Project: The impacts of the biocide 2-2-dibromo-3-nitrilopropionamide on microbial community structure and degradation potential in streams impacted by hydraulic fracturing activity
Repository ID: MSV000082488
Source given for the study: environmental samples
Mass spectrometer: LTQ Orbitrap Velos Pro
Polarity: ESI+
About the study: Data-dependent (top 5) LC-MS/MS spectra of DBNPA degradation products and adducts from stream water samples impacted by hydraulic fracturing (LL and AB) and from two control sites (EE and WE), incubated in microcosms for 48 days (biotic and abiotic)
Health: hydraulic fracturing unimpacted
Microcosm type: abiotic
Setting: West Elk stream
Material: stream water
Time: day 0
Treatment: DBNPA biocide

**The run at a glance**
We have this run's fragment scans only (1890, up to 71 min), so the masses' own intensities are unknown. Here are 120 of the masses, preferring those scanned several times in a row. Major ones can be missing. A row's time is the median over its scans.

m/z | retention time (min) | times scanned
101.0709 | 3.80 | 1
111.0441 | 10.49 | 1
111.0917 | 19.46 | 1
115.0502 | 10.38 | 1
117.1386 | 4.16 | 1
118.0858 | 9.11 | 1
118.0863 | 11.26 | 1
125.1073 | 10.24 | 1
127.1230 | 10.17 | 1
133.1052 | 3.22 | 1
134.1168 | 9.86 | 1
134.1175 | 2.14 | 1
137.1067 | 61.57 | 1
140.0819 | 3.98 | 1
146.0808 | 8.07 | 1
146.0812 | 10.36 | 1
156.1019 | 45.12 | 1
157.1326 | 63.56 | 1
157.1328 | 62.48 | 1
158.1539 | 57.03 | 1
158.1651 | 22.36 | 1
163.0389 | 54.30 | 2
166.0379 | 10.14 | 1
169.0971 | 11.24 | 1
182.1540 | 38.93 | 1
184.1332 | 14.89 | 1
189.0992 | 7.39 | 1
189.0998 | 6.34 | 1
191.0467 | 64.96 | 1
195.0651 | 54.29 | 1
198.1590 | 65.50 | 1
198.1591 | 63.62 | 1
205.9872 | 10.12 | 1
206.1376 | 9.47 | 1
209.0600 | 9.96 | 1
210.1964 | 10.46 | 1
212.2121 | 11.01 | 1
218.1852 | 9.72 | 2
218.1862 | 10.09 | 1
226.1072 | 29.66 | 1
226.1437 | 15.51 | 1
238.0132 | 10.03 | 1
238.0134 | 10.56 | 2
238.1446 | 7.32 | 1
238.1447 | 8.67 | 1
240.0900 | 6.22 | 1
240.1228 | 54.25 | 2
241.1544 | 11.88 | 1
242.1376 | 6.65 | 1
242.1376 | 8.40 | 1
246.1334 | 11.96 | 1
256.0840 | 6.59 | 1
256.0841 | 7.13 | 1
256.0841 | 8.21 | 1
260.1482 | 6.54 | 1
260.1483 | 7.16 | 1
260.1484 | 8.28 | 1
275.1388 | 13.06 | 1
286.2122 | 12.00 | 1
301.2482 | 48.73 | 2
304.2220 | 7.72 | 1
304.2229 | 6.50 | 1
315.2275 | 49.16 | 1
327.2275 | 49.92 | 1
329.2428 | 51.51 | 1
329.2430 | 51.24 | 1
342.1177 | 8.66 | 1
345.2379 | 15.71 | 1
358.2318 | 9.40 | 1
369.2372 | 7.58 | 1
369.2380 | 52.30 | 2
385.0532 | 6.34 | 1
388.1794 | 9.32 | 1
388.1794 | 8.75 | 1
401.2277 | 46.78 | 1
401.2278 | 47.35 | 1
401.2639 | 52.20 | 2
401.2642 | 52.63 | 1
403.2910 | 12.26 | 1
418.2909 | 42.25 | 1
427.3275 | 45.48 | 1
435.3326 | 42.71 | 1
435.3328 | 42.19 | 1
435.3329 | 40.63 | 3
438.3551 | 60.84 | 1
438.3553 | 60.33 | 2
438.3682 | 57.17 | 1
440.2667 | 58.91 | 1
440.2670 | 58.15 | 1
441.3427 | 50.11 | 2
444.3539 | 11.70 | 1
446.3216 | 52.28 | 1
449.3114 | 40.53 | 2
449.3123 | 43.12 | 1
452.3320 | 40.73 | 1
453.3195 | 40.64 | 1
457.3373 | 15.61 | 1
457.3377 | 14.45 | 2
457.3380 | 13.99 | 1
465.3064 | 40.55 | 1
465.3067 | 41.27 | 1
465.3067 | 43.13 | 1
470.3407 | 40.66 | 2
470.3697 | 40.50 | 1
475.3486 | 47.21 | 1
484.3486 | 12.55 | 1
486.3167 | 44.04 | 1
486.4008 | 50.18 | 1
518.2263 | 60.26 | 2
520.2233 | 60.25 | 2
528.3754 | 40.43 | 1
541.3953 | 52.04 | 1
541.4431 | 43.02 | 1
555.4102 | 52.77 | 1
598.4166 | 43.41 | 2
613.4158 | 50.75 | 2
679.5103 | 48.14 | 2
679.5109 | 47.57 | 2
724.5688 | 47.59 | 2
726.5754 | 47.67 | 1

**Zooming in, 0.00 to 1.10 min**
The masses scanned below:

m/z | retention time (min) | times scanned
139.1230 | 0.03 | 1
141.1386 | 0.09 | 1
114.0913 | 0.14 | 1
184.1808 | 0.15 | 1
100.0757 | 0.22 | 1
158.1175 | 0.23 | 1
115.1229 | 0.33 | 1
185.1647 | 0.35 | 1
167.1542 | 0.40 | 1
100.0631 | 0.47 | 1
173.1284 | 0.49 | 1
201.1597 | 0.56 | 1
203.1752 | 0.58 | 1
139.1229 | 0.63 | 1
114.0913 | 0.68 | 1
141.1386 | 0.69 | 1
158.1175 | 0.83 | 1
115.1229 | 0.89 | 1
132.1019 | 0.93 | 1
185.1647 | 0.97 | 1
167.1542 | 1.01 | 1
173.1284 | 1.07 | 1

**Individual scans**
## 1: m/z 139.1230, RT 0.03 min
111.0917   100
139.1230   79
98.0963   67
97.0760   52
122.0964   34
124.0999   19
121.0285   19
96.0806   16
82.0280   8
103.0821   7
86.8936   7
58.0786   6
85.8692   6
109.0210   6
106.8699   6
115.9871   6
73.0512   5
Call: The ion is C8H15N2+.
Peak assignments:
- 139.1230 C8H15N2+ (precursor)
- 122.0964 C8H12N+ loss of NH3
- 111.0917 C6H11N2+ loss of C2H4
- 98.0963 C6H12N+ loss of C2H3N
- 97.0760 C5H9N2+ loss of C3H6
- 96.0806 C6H10N+ loss of C2H5N

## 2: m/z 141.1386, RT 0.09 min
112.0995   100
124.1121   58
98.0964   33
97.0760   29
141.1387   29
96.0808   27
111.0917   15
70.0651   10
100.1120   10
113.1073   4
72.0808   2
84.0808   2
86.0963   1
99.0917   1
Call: Ion C8H17N2+, likely [M+H]+ of C8H16N2; structure open.
Peak assignments:
- 141.1387 C8H17N2+ (precursor)
- 124.1121 C8H14N+ loss of NH3
- 113.1073 C6H13N2+ loss of C2H4
- 111.0917 C6H11N2+ loss of C2H6
- 100.1120 C6H14N+ loss of C2H3N
- 98.0964 C6H12N+ loss of C2H5N
- 97.0760 C5H9N2+ loss of C3H8
- 96.0808 C6H10N+ loss of C2H7N
- 70.0651 C4H8N+ loss of C4H9N

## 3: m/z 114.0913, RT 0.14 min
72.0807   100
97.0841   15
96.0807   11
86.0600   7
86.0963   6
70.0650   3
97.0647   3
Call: The ion is C6H12NO+.
Peak assignments:
- 96.0807 C6H10N+ loss of H2O
- 86.0963 C5H12N+ loss of CO
- 86.0600 C4H8NO+ loss of C2H4
- 72.0807 C4H10N+ loss of C2H2O

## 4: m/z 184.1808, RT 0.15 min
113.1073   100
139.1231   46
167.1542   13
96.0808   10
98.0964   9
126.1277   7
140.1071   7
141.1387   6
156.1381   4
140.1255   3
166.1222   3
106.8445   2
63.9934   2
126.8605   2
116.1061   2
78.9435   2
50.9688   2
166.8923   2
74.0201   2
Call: The ion is C10H22N3+.
Peak assignments:
- 167.1542 C10H19N2+ loss of NH3
- 141.1387 C8H17N2+ loss of C2H5N
- 139.1231 C8H15N2+ loss of C2H7N
- 126.1277 C8H16N+ loss of C2H6N2
- 113.1073 C6H13N2+ loss of C4H9N
- 98.0964 C6H12N+ loss of C4H10N2
- 96.0808 C6H10N+ loss of C4H12N2

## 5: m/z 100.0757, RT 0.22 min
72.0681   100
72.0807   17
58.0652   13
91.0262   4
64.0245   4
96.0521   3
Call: The ion is C5H10NO+. Some main peaks are unassigned, so the spectrum may be mixed.

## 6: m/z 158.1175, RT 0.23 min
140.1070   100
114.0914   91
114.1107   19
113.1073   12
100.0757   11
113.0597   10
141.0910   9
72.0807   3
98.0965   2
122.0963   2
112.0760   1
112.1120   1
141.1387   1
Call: Ion C8H16NO2+, likely [M+H]+ of C8H15NO2; structure open.
Peak assignments:
- 141.0910 C8H13O2+ loss of NH3
- 140.1070 C8H14NO+ loss of H2O
- 114.0914 C6H12NO+ loss of C2H4O
- 113.0597 C6H9O2+ loss of C2H7N
- 100.0757 C5H10NO+ loss of C3H6O

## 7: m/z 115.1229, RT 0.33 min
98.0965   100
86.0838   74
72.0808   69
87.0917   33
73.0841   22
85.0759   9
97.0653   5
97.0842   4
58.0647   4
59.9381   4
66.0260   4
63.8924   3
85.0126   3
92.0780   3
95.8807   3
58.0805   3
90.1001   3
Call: Ion C6H15N2+, likely [M+H]+ of C6H14N2; structure open.
Peak assignments:
- 98.0965 C6H12N+ loss of NH3
- 87.0917 C4H11N2+ loss of C2H4
- 85.0759 C4H9N2+ loss of C2H6
- 72.0808 C4H10N+ loss of C2H5N
- 58.0647 C3H8N+ loss of C3H7N

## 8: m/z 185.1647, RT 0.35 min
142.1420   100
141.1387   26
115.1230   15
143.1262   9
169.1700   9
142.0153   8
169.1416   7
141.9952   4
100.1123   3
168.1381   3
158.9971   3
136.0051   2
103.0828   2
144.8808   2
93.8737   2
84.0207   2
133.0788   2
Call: The ion is C10H21N2O+. Some main peaks are unassigned, so the spectrum may be mixed.

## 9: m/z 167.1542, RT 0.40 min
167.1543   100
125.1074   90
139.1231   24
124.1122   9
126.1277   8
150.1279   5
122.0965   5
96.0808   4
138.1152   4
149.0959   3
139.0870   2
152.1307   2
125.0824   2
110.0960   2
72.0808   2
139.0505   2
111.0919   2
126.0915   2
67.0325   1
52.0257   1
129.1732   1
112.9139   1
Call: The ion is C10H19N2+.
Peak assignments:
- 167.1543 C10H19N2+ (precursor)
- 150.1279 C10H16N+ loss of NH3
- 139.1231 C8H15N2+ loss of C2H4
- 126.1277 C8H16N+ loss of C2H3N
- 125.1074 C7H13N2+ loss of C3H6
- 124.1122 C8H14N+ loss of C2H5N
- 122.0965 C8H12N+ loss of C2H7N
- 96.0808 C6H10N+ loss of C4H9N

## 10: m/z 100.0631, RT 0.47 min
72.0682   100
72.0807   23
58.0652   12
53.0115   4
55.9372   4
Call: Mass differences fit CO to 72.0682. Small ions: 58.0652 C3H8N+.

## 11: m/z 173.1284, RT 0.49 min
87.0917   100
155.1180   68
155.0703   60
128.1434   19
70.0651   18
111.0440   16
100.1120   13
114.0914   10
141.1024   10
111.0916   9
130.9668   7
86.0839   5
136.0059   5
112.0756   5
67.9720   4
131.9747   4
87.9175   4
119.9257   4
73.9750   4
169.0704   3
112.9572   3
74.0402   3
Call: Ion C8H17N2O2+, likely [M+H]+ of C8H16N2O2; structure open.
Peak assignments:
- 155.1180 C8H15N2O+ loss of H2O
- 141.1024 C7H13N2O+ loss of CH4O
- 114.0914 C6H12NO+ loss of C2H5NO
- 112.0756 C6H10NO+ loss of C2H7NO
- 111.0916 C6H11N2+ loss of C2H6O2
- 100.1120 C6H14N+ loss of C2H3NO2
- 87.0917 C4H11N2+ loss of C4H6O2
- 70.0651 C4H8N+

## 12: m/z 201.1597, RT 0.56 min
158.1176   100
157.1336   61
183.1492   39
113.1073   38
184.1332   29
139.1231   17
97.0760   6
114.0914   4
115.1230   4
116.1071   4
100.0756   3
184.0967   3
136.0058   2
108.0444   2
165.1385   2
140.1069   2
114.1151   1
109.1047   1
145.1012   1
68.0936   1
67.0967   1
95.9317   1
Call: Ion C10H21N2O2+, likely [M+H]+ of C10H20N2O2; structure open.
Peak assignments:
- 184.1332 C10H18NO2+ loss of NH3
- 183.1492 C10H19N2O+ loss of H2O
- 158.1176 C8H16NO2+ loss of C2H5N
- 157.1336 C8H17N2O+ loss of C2H4O
- 139.1231 C8H15N2+ loss of C2H6O2
- 115.1230 C6H15N2+ loss of C4H6O2
- 114.0914 C6H12NO+ loss of C4H9NO
- 113.1073 C6H13N2+ loss of C4H8O2
- 97.0760 C5H9N2+

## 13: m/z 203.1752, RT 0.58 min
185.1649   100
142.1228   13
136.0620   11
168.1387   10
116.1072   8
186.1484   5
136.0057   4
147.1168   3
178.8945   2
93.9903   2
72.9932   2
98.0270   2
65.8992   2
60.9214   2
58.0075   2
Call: The ion is C10H23N2O2+.
Peak assignments:
- 186.1484 C10H20NO2+ loss of NH3
- 185.1649 C10H21N2O+ loss of H2O
- 168.1387 C10H18NO+ loss of H2O + NH3
- 142.1228 C8H16NO+ loss of C2H7NO
- 116.1072 C6H14NO+ loss of C4H9NO

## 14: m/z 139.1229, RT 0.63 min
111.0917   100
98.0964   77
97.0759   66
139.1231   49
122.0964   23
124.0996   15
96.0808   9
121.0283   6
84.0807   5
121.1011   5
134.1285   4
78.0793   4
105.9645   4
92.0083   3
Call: The ion is C8H15N2+.
Peak assignments:
- 139.1231 C8H15N2+ (precursor)
- 122.0964 C8H12N+ loss of NH3
- 111.0917 C6H11N2+ loss of C2H4
- 98.0964 C6H12N+ loss of C2H3N
- 97.0759 C5H9N2+ loss of C3H6
- 96.0808 C6H10N+ loss of C2H5N
- 84.0807 C5H10N+ loss of C3H5N

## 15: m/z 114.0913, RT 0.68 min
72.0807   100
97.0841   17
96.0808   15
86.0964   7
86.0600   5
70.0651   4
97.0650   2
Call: The ion is C6H12NO+.
Peak assignments:
- 96.0808 C6H10N+ loss of H2O
- 86.0964 C5H12N+ loss of CO
- 86.0600 C4H8NO+ loss of C2H4
- 72.0807 C4H10N+ loss of C2H2O
- 70.0651 C4H8N+ loss of C2H4O

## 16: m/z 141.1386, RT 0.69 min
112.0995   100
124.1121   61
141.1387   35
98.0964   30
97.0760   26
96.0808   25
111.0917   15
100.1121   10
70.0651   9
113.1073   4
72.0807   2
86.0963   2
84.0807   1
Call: Ion C8H17N2+, likely [M+H]+ of C8H16N2; structure open.
Peak assignments:
- 141.1387 C8H17N2+ (precursor)
- 124.1121 C8H14N+ loss of NH3
- 113.1073 C6H13N2+ loss of C2H4
- 111.0917 C6H11N2+ loss of C2H6
- 100.1121 C6H14N+ loss of C2H3N
- 98.0964 C6H12N+ loss of C2H5N
- 97.0760 C5H9N2+ loss of C3H8
- 96.0808 C6H10N+ loss of C2H7N
- 70.0651 C4H8N+ loss of C4H9N

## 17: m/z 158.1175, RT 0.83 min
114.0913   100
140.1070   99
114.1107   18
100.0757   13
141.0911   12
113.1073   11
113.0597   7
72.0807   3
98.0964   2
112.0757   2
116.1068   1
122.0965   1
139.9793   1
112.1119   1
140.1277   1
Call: Ion C8H16NO2+, likely [M+H]+ of C8H15NO2; structure open.
Peak assignments:
- 141.0911 C8H13O2+ loss of NH3
- 140.1070 C8H14NO+ loss of H2O
- 114.0913 C6H12NO+ loss of C2H4O
- 113.0597 C6H9O2+ loss of C2H7N
- 100.0757 C5H10NO+ loss of C3H6O

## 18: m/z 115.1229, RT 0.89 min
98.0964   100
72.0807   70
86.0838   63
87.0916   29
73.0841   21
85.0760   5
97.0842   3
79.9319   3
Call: Ion C6H15N2+, likely [M+H]+ of C6H14N2; structure open.
Peak assignments:
- 98.0964 C6H12N+ loss of NH3
- 87.0916 C4H11N2+ loss of C2H4
- 85.0760 C4H9N2+ loss of C2H6
- 72.0807 C4H10N+ loss of C2H5N

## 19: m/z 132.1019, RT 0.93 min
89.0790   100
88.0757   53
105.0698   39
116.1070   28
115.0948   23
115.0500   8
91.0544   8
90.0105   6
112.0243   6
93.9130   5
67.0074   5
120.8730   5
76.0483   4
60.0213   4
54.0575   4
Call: Ion C6H14NO2+, likely [M+H]+ of C6H13NO2; structure open. Some main peaks are unassigned, so the spectrum may be mixed.

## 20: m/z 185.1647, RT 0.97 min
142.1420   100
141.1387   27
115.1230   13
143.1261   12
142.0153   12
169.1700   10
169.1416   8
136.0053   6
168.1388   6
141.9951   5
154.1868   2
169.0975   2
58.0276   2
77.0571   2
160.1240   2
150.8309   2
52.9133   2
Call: The ion is C10H21N2O+. Some main peaks are unassigned, so the spectrum may be mixed.

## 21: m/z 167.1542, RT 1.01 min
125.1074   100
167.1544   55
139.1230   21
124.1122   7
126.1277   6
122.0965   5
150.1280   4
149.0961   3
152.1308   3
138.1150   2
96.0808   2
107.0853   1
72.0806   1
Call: The ion is C10H19N2+.
Peak assignments:
- 167.1544 C10H19N2+ (precursor)
- 139.1230 C8H15N2+ loss of C2H4
- 126.1277 C8H16N+ loss of C2H3N
- 125.1074 C7H13N2+ loss of C3H6
- 124.1122 C8H14N+ loss of C2H5N
- 122.0965 C8H12N+ loss of C2H7N

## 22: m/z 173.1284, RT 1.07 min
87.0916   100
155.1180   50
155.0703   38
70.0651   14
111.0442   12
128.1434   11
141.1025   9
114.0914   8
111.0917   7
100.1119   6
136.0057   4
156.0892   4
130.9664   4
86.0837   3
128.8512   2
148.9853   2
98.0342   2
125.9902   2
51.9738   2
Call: Ion C8H17N2O2+, likely [M+H]+ of C8H16N2O2; structure open.
Peak assignments:
- 155.1180 C8H15N2O+ loss of H2O
- 141.1025 C7H13N2O+ loss of CH4O
- 114.0914 C6H12NO+ loss of C2H5NO
- 111.0917 C6H11N2+ loss of C2H6O2
- 100.1119 C6H14N+ loss of C2H3NO2
- 87.0916 C4H11N2+ loss of C4H6O2
- 70.0651 C4H8N+

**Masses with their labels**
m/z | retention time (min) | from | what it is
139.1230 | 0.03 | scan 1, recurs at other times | C8H15N2+ (perhaps background, or a peak's tail)
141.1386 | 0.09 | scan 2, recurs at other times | probably C8H16N2 [M+H]+ (perhaps background, or a peak's tail)
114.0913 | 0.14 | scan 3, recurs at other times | C6H12NO+ (perhaps background, or a peak's tail)
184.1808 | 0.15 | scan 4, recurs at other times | C10H22N3+ (perhaps background, or a peak's tail)
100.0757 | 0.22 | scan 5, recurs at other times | probably C5H10NO+ (the spectrum may be mixed) (perhaps background, or a peak's tail)
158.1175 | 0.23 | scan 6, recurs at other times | probably C8H15NO2 [M+H]+ (perhaps background, or a peak's tail)
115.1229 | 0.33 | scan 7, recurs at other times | probably C6H14N2 [M+H]+ (perhaps background, or a peak's tail)
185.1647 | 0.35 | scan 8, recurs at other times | probably C10H21N2O+ (the spectrum may be mixed) (perhaps background, or a peak's tail)
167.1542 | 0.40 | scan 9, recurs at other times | C10H19N2+ (perhaps background, or a peak's tail)
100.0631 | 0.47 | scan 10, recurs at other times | unknown (perhaps background, or a peak's tail)
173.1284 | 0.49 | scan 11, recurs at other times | probably C8H16N2O2 [M+H]+ (perhaps background, or a peak's tail)
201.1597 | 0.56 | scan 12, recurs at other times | probably C10H20N2O2 [M+H]+ (perhaps background, or a peak's tail)
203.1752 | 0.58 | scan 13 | C10H23N2O2+
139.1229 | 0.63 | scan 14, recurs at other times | C8H15N2+ (perhaps background, or a peak's tail)
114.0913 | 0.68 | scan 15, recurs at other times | C6H12NO+ (perhaps background, or a peak's tail)
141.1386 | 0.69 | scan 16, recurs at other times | probably C8H16N2 [M+H]+ (perhaps background, or a peak's tail)
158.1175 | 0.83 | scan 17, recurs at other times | probably C8H15NO2 [M+H]+ (perhaps background, or a peak's tail)
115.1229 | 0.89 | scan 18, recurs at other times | probably C6H14N2 [M+H]+ (perhaps background, or a peak's tail)
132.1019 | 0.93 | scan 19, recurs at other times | probably C6H13NO2 [M+H]+ (the spectrum may be mixed) (perhaps background, or a peak's tail)
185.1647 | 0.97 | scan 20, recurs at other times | probably C10H21N2O+ (the spectrum may be mixed) (perhaps background, or a peak's tail)
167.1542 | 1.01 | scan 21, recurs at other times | C10H19N2+ (perhaps background, or a peak's tail)
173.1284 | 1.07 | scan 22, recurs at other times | probably C8H16N2O2 [M+H]+ (perhaps background, or a peak's tail)